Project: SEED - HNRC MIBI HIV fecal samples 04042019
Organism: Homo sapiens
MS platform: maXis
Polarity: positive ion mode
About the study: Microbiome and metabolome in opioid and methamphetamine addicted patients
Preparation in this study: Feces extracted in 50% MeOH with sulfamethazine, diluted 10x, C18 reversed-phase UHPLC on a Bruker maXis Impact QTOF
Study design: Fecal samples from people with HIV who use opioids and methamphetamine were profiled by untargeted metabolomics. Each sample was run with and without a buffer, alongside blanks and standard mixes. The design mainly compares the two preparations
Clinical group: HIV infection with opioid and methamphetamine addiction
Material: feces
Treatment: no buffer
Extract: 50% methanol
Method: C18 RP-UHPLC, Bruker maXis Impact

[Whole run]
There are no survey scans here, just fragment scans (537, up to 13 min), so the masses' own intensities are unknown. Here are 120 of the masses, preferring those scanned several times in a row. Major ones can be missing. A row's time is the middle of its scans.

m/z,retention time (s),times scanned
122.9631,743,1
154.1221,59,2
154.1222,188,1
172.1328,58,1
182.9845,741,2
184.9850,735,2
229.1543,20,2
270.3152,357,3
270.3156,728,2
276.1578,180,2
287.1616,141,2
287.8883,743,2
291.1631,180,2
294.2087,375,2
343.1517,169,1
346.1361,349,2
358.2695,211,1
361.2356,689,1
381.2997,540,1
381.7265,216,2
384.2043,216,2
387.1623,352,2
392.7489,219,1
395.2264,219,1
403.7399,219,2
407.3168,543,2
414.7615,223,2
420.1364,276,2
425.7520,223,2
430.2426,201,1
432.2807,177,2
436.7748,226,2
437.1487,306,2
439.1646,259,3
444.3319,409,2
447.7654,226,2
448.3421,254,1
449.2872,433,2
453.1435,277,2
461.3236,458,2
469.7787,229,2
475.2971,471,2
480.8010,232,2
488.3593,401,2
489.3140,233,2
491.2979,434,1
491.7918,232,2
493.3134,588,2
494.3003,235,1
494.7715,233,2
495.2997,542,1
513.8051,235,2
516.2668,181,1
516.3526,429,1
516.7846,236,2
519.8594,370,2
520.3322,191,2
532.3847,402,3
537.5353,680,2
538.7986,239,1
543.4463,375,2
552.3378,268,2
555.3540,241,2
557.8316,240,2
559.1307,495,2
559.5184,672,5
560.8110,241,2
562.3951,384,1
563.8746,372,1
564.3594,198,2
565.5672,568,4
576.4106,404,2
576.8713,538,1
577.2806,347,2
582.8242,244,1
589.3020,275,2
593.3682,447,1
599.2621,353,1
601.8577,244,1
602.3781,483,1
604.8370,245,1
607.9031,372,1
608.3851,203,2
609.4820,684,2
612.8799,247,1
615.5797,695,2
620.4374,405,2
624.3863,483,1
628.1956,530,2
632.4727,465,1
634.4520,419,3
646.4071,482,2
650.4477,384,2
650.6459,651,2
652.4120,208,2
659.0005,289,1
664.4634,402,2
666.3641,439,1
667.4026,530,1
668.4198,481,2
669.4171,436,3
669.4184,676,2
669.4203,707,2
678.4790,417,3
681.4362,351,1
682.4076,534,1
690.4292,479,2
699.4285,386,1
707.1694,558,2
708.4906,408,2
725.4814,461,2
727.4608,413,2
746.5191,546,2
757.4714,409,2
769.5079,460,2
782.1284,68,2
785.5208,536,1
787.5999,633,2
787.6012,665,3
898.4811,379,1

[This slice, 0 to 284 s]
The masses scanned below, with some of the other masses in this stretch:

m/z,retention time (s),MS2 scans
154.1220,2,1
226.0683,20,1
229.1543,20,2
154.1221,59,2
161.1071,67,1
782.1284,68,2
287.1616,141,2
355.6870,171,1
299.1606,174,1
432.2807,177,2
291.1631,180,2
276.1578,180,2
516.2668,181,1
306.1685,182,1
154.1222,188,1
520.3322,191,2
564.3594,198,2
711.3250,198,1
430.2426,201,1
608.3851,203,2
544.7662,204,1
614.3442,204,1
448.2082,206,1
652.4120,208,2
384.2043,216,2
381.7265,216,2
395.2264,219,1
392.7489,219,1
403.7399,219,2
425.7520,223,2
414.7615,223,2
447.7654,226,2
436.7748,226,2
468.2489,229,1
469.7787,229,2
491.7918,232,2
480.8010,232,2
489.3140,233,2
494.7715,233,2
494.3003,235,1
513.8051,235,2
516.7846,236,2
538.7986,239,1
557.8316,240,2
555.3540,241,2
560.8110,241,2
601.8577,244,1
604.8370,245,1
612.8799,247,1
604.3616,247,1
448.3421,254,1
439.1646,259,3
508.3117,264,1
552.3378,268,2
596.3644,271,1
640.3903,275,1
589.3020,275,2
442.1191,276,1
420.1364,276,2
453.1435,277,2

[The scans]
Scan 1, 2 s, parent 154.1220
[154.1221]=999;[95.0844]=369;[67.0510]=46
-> Composition C9H16NO+; not identified further. A better scan would help confirm this.
Peak formulas, by exact mass:
- 95.0844 C7H11+ loss of C2H5NO
- 154.1221 C9H16NO+ (precursor)

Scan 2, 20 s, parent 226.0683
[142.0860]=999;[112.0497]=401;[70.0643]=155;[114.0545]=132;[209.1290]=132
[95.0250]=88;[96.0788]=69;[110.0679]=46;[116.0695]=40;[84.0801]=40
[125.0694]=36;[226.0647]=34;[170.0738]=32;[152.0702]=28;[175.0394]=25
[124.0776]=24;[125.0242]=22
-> Ion C8H13NNaO5+, likely [M+Na]+ of C8H13NO5; structure open. Likely class: Carboxylic acids and derivatives. Another ion of the same compound would help confirm this.
Peak formulas, by exact mass:
- 70.0643 C4H8N+ loss of C4H5NaO5
- 96.0788 C4H11NNa+ loss of C4H2O5
- 116.0695 C5H10NO2+ loss of C3H3NaO3
- 142.0860 C7H12NO2+ loss of CHNaO3

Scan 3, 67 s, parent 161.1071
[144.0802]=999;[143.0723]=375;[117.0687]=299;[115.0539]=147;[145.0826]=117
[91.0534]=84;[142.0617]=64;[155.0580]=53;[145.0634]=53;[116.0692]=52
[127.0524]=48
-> [M+H]+ of C10H12N2, probably Tryptamine, NCCc1c[nH]c2ccccc12. Likely class: Indoles and derivatives.
Candidates for C10H12N2 [M+H]+, with the chance of each:
- Tryptamine, NCCc1c[nH]c2ccccc12 (0.83)
- none of these (0.17)
Peak formulas, by exact mass:
- 91.0534 C7H7+ loss of C3H6N2
- 115.0539 C9H7+ loss of CH6N2
- 117.0687 C9H9+ loss of CH4N2
- 143.0723 C10H9N+•
- 144.0802 C10H10N+ loss of NH3

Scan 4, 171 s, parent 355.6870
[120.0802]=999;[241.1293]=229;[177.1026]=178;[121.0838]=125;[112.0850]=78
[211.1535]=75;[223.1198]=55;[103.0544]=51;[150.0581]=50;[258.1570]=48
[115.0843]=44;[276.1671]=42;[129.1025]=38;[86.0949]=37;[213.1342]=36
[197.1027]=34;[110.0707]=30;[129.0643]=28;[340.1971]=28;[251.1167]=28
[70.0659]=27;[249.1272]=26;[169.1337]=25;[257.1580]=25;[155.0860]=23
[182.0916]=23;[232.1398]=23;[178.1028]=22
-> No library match. No formula scored well. Fragments with one fitting formula: 120.0802 C8H10N+, 103.0544 C8H7+. Often a marker: 120.0802 (phenylalanine immonium); isomers are possible.

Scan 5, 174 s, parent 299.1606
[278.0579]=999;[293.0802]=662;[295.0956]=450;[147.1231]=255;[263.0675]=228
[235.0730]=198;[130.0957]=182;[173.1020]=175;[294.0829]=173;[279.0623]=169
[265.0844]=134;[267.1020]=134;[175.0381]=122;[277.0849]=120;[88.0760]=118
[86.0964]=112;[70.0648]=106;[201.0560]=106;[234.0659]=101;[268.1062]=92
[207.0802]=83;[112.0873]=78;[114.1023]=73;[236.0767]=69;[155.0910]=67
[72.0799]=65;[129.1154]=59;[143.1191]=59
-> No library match. No formula scored well. Fragments with one fitting formula: 147.1231 C5H15N4O+, 88.0760 C4H10NO+, 86.0964 C5H12N+, 72.0799 C4H10N+, 70.0648 C4H8N+.

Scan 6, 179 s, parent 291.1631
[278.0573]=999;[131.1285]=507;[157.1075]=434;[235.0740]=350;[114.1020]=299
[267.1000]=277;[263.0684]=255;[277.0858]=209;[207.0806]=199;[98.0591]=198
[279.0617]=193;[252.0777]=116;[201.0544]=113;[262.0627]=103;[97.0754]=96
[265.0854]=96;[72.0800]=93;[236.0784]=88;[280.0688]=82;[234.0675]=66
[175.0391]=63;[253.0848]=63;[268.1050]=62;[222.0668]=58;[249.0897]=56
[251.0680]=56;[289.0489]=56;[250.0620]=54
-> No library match. No formula scored well. Fragments with one fitting formula: 131.1285 C5H15N4+, 97.0754 C5H9N2+, 72.0800 C4H10N+.

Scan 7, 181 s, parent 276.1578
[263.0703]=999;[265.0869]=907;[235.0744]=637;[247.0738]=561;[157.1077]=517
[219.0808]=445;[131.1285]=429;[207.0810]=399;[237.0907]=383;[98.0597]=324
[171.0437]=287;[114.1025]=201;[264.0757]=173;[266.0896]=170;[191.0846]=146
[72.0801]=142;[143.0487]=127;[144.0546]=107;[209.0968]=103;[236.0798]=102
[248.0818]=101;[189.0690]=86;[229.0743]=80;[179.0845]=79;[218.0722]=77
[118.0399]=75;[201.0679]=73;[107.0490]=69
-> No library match. No formula scored well. Fragments with one fitting formula: 131.1285 C5H15N4+, 72.0801 C4H10N+.

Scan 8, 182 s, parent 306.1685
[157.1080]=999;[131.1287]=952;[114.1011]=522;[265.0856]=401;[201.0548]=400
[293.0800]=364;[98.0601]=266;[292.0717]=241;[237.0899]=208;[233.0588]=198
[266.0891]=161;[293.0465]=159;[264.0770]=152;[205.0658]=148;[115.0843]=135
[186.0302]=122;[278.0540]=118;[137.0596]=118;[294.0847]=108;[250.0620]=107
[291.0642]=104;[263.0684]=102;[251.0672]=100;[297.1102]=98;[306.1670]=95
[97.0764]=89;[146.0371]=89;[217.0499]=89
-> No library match. No formula scored well. Fragments with one fitting formula: 131.1287 C5H15N4+, 114.1011 C5H12N3+, 98.0601 C5H8NO+, 97.0764 C5H9N2+.

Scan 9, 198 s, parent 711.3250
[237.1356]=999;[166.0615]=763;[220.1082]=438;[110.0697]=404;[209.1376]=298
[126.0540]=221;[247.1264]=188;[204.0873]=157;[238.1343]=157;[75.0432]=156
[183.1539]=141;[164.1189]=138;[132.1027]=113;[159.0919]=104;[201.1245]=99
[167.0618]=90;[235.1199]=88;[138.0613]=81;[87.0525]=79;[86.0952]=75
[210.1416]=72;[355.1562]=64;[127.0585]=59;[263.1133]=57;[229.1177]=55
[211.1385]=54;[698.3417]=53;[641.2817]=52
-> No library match. No formula scored well. Fragments with one fitting formula: 86.0952 C5H12N+, 75.0432 C3H7O2+.

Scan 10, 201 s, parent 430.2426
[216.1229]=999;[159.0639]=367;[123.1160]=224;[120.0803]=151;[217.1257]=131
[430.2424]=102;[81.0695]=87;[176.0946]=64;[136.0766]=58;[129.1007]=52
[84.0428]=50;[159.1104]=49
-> [M+H]+ of C21H35NO8, probably COC(=O)CCC(=O)OCCN1C(C)(C)CC(OC(=O)CCC(=O)OC)CC1(C)C.
Candidates for C21H35NO8 [M+H]+, with the chance of each:
- COC(=O)CCC(=O)OCCN1C(C)(C)CC(OC(=O)CCC(=O)OC)CC1(C)C (0.75)
- none of these (0.25)
Peak formulas, by exact mass:
- 81.0695 C6H9+
- 120.0803 C8H10N+
- 123.1160 C9H15+
- 159.0639 C7H11O4+ (piece *CCOC(=O)CCC(=O)OC)
- 216.1229 C10H18NO4+
- 430.2424 C21H36NO8+ (precursor)

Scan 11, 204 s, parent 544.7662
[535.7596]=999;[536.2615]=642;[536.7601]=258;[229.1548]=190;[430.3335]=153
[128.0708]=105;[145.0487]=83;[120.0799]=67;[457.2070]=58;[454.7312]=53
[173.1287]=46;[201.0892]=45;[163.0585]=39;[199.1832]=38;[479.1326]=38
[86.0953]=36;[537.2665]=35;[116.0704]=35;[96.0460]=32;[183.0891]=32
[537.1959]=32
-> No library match. No formula scored well. Fragments with one fitting formula: 128.0708 C6H10NO2+, 120.0799 C8H10N+.

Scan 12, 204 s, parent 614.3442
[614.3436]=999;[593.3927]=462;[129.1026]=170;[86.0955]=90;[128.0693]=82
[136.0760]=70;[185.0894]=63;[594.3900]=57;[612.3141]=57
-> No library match. No formula scored well. Fragments with one fitting formula: 136.0760 C8H10NO+, 129.1026 C6H13N2O+, 86.0955 C5H12N+. Often a marker: 136.0760 (tyrosine immonium), 86.0955 (leucine or isoleucine immonium); isomers are possible.

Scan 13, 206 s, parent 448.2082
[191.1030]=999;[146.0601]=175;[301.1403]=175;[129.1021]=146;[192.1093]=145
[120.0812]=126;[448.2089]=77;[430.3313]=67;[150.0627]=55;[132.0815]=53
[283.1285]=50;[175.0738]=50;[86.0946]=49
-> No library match. Tentative formulas, best first: C22H30N3O7+ 0.24. Fragments with one fitting formula: 120.0812 C8H10N+.

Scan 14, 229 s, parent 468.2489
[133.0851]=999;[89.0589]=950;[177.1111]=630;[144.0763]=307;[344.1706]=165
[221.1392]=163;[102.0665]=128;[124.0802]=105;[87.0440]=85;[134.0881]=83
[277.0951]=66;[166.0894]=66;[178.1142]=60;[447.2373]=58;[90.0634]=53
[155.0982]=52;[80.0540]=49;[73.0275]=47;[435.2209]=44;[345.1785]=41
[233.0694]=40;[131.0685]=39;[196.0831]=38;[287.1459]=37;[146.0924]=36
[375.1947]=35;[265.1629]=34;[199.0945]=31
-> Best ion formula, uncertain: C26H34N3O5+. A better scan would help confirm this.
Peak formulas, by exact mass:
- 73.0275 C3H5O2+
- 87.0440 C4H7O2+
- 102.0665 C3H8N3O+
- 144.0763 C5H10N3O2+
- 277.0951 C17H13N2O2+ loss of C9H21NO3
- 344.1706 C19H24N2O4+•
- 345.1785 C19H25N2O4+ loss of C7H9NO

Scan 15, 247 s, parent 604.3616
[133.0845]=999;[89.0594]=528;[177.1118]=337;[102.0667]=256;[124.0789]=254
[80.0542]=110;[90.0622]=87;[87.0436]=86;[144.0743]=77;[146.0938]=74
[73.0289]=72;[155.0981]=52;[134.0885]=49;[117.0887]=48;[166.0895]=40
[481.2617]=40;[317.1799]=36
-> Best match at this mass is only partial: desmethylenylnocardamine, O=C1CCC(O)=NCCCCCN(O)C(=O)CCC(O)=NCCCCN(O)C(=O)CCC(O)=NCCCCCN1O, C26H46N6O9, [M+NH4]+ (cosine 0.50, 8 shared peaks). No formula scored well. Fragments with one fitting formula: 89.0594 C4H9O2+, 87.0436 C4H7O2+, 73.0289 C3H5O2+. Often a marker: 89.0594 (polyethylene glycol unit); isomers are possible.

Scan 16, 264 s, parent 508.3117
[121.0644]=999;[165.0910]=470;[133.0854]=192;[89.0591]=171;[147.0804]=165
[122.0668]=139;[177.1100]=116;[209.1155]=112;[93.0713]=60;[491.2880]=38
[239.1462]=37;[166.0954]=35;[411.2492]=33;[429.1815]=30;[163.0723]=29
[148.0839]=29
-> [M+NH4]+ of C24H42O10, probably OCCOCCOCCOCCOCCOCCOCCOCCOCCOc1ccccc1. Likely class: Phenol ethers.
Candidates for C24H42O10 [M+NH4]+, with the chance of each:
- OCCOCCOCCOCCOCCOCCOCCOCCOCCOc1ccccc1 (0.75)
- none of these (0.25)
Peak formulas, by exact mass:
- 89.0591 C4H9O2+ (piece *CCOCCO)
- 121.0644 C8H9O+ (piece *CCOc1ccccc1)
- 133.0854 C6H13O3+ (piece *CCOCCOCCO)
- 147.0804 C10H11O+
- 165.0910 C10H13O2+ (piece *CCOCCOc1ccccc1)
- 209.1155 C12H17O3+ (piece *CCOCCOCCOc1ccccc1)

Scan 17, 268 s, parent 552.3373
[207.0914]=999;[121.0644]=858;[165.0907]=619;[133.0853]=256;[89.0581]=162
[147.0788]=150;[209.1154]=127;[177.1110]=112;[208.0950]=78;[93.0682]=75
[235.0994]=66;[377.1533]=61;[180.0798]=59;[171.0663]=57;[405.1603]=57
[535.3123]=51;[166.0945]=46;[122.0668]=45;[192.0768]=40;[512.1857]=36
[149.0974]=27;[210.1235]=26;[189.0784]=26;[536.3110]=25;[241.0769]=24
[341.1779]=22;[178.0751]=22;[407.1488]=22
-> Composition C26H50NO11+; not identified further. Likely class: Phenol ethers. A better scan would help confirm this.
Peak formulas, by exact mass:
- 121.0644 C8H9O+
- 133.0853 C6H13O3+
- 147.0788 C10H11O+
- 165.0907 C10H13O2+
- 177.1110 C8H17O4+
- 180.0798 C13H10N+
- 209.1154 C12H17O3+
- 535.3123 C26H47O11+ loss of NH3

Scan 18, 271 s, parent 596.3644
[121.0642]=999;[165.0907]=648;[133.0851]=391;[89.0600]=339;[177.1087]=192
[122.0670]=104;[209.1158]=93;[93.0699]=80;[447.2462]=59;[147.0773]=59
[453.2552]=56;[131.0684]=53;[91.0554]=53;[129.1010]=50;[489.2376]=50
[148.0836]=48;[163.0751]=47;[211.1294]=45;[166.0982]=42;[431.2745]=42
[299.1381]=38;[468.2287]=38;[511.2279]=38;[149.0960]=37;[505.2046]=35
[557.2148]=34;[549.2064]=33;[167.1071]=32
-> [M+NH4]+ of C28H50O12, probably OCCOCCOCCOCCOCCOCCOCCOCCOCCOCCOCCOc1ccccc1. Likely class: Phenol ethers.
Candidates for C28H50O12 [M+NH4]+, with the chance of each:
- OCCOCCOCCOCCOCCOCCOCCOCCOCCOCCOCCOc1ccccc1 (0.74)
- none of these (0.26)
Peak formulas, by exact mass:
- 89.0600 C4H9O2+ (piece *CCOCCO)
- 93.0699 C7H9+
- 121.0642 C8H9O+ (piece *CCOc1ccccc1)
- 133.0851 C6H13O3+ (piece *CCOCCOCCO)
- 163.0751 C10H11O2+
- 165.0907 C10H13O2+ (piece *CCOCCOc1ccccc1)
- 209.1158 C12H17O3+ (piece *CCOCCOCCOc1ccccc1)
- 431.2745 C26H39O5+

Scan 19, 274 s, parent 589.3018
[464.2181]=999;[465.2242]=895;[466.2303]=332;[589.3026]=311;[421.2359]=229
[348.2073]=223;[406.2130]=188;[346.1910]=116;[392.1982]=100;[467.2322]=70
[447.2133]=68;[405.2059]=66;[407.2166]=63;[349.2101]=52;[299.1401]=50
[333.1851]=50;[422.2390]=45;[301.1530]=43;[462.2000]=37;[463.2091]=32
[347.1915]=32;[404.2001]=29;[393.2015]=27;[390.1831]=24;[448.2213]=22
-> Ion C33H41N4O6+, likely [M+H]+ of C33H40N4O6; structure open. Likely class: Tetrapyrroles and derivatives.
Candidates for C33H40N4O6 [M+H]+, with the chance of each:
- CC=C1C(=CC2=NC(=Cc3[nH]c(CC4NC(=O)C(CC)=C4C)c(C)c3CCC(=O)O)C(CCC(=O)O)=C2C)NC(=O)C1C (in silico) (0.13)
- none of these (0.87)
Peak formulas, by exact mass:
- 301.1530 C17H21N2O3+
- 333.1851 C23H25O2+
- 346.1910 C22H24N3O+
- 392.1982 C28H26NO+ loss of C5H15N3O5
- 405.2059 C26H29O4+ loss of C7H12N4O2
- 447.2133 C28H31O5+ loss of C5H10N4O
- 465.2242 C28H33O6+ loss of C5H8N4
- 589.3026 C33H41N4O6+ (precursor)

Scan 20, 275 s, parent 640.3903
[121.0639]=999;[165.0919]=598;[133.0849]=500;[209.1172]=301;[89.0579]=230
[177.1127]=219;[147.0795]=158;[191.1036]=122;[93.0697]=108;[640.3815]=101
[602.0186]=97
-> [M+NH4]+ of C30H54O13, probably OCCOCCOCCOCCOCCOCCOCCOCCOCCOCCOCCOCCOc1ccccc1. Likely class: Phenol ethers.
Candidates for C30H54O13 [M+NH4]+, with the chance of each:
- OCCOCCOCCOCCOCCOCCOCCOCCOCCOCCOCCOCCOc1ccccc1 (0.75)
- none of these (0.25)
Peak formulas, by exact mass:
- 93.0697 C7H9+
- 121.0639 C8H9O+ (piece *CCOc1ccccc1)
- 133.0849 C6H13O3+ (piece *CCOCCOCCO)
- 147.0795 C10H11O+
- 177.1127 C8H17O4+ (piece *CCOCCOCCOCCO)
- 209.1172 C12H17O3+ (piece *CCOCCOCCOc1ccccc1)
- 640.3815 C30H58NO13+ (precursor)

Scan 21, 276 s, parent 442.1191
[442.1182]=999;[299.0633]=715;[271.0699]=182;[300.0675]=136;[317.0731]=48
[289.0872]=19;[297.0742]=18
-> [M+Na]+ of C20H19F2N3O5, probably Dolutegravir, CC1CCOC2Cn3cc(C(=O)NCc4ccc(F)cc4F)c(=O)c(O)c3C(=O)N12. Likely class: Pyridines and derivatives.
Candidates for C20H19F2N3O5 [M+Na]+, with the chance of each:
- Dolutegravir, CC1CCOC2Cn3cc(C(=O)NCc4ccc(F)cc4F)c(=O)c(O)c3C(=O)N12 (0.87)
- none of these (0.13)

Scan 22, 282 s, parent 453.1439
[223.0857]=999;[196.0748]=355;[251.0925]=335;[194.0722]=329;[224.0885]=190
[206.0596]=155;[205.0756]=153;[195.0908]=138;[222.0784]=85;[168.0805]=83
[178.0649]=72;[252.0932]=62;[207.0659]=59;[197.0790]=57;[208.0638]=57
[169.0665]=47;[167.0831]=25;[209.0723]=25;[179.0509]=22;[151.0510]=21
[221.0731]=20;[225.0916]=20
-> Ion C22H22ClN6O3+, likely [M+H]+ of C22H21ClN6O3; structure open. Likely class: Benzene and substituted derivatives.
Candidates for C22H21ClN6O3 [M+H]+, with the chance of each:
- CCCCc1nc(Cl)c(C(=O)O)n1Cc1ccc(-c2ccccc2-c2nn[nH]n2)c(O)c1 (in silico) (0.09)
- CCCCc1nc(Cl)c(C(=O)O)n1Cc1ccc(-c2ccc(O)cc2-c2nn[nH]n2)cc1 (0.08)
- CCCCc1nc(Cl)c(C(=O)O)n1Cc1ccc(-c2cc(O)ccc2-c2nn[nH]n2)cc1 (in silico) (0.04)
- none of these (0.79)
Peak formulas, by exact mass:
- 168.0805 C12H10N+
- 178.0649 C13H8N+
- 194.0722 C11H13ClN+
- 195.0908 C13H11N2+
- 196.0748 C13H10NO+
- 206.0596 C14H8NO+
- 222.0784 C11H13ClN3+
- 223.0857 C14H11N2O+

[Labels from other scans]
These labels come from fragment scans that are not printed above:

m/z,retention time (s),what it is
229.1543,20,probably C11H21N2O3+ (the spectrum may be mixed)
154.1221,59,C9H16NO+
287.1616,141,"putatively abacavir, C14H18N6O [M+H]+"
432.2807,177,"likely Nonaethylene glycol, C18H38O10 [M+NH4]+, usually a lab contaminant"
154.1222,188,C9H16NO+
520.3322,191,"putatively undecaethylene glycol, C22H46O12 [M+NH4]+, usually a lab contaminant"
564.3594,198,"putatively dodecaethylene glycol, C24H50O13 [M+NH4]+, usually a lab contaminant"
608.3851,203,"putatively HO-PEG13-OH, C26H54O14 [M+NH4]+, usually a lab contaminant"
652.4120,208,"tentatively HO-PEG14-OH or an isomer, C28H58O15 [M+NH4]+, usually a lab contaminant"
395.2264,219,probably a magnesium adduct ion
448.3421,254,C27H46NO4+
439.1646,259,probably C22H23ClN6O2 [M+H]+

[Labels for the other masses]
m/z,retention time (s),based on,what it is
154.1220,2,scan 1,probably C9H16NO+
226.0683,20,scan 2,probably C8H13NO5 [M+Na]+
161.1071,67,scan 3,"likely Tryptamine, C10H12N2 [M+H]+"
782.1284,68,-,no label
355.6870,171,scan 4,no label
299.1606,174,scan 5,no label
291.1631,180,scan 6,no label
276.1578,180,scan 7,no label
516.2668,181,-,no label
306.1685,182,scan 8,no label
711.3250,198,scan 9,no label
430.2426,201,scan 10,"likely COC(=O)CCC(=O)OCCN1C(C)(C)CC(OC(=O)CCC(=O)OC)CC1(C)C, C21H35NO8 [M+H]+, usually a lab contaminant"
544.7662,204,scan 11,no label
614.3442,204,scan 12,no label
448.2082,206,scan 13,no label
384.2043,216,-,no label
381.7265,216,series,"probably an ethoxylated polymer, in a series 44.026 Da apart in neutral mass"
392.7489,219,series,"probably an ethoxylated polymer, in a series 44.026 Da apart in neutral mass"
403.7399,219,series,"probably an ethoxylated polymer, in a series 44.026 Da apart in neutral mass"
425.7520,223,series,"probably an ethoxylated polymer, in a series 44.026 Da apart in neutral mass"
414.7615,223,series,"probably an ethoxylated polymer, in a series 44.026 Da apart in neutral mass"
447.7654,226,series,"probably an ethoxylated polymer, in a series 44.026 Da apart in neutral mass"
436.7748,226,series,"probably an ethoxylated polymer, in a series 44.026 Da apart in neutral mass"
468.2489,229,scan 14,tentatively C26H34N3O5+
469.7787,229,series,"probably an ethoxylated polymer, in a series 44.026 Da apart in neutral mass"
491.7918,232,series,"probably an ethoxylated polymer, in a series 44.026 Da apart in neutral mass"
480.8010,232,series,"probably an ethoxylated polymer, in a series 44.026 Da apart in neutral mass"
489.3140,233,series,"probably an ethoxylated polymer, in a series 44.026 Da apart in neutral mass"
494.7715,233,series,"probably an ethoxylated polymer, in a series 44.026 Da apart in neutral mass"
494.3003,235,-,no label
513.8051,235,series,"probably an ethoxylated polymer, in a series 44.026 Da apart in neutral mass"
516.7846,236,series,"probably an ethoxylated polymer, in a series 44.026 Da apart in neutral mass"
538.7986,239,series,"probably an ethoxylated polymer, in a series 44.026 Da apart in neutral mass"
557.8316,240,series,"probably an ethoxylated polymer, in a series 44.026 Da apart in neutral mass"
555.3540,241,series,"probably an ethoxylated polymer, in a series 44.026 Da apart in neutral mass"
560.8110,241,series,"probably an ethoxylated polymer, in a series 44.026 Da apart in neutral mass"
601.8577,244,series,"probably an ethoxylated polymer, in a series 44.026 Da apart in neutral mass"
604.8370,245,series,"probably an ethoxylated polymer, in a series 44.026 Da apart in neutral mass"
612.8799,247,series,"probably an ethoxylated polymer, in a series 44.026 Da apart in neutral mass"
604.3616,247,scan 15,no label
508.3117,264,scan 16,"likely OCCOCCOCCOCCOCCOCCOCCOCCOCCOc1ccccc1, C24H42O10 [M+NH4]+, usually a lab contaminant"
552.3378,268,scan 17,probably C26H50NO11+
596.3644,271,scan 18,"likely OCCOCCOCCOCCOCCOCCOCCOCCOCCOCCOCCOc1ccccc1, C28H50O12 [M+NH4]+, usually a lab contaminant"
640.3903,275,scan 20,"likely OCCOCCOCCOCCOCCOCCOCCOCCOCCOCCOCCOCCOc1ccccc1, C30H54O13 [M+NH4]+, usually a lab contaminant"
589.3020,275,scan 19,probably C33H40N4O6 [M+H]+
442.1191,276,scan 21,"likely Dolutegravir, C20H19F2N3O5 [M+Na]+"
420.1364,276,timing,probably [M+H]+ of the molecule that gives 442.1191 (likely Dolutegravir)
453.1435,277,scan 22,probably C22H21ClN6O3 [M+H]+

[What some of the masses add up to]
- At 276 s, 2 masses probably come from one molecule, likely Dolutegravir (C20H19F2N3O5): 442.1191 [M+Na]+ and 420.1364 [M+H]+.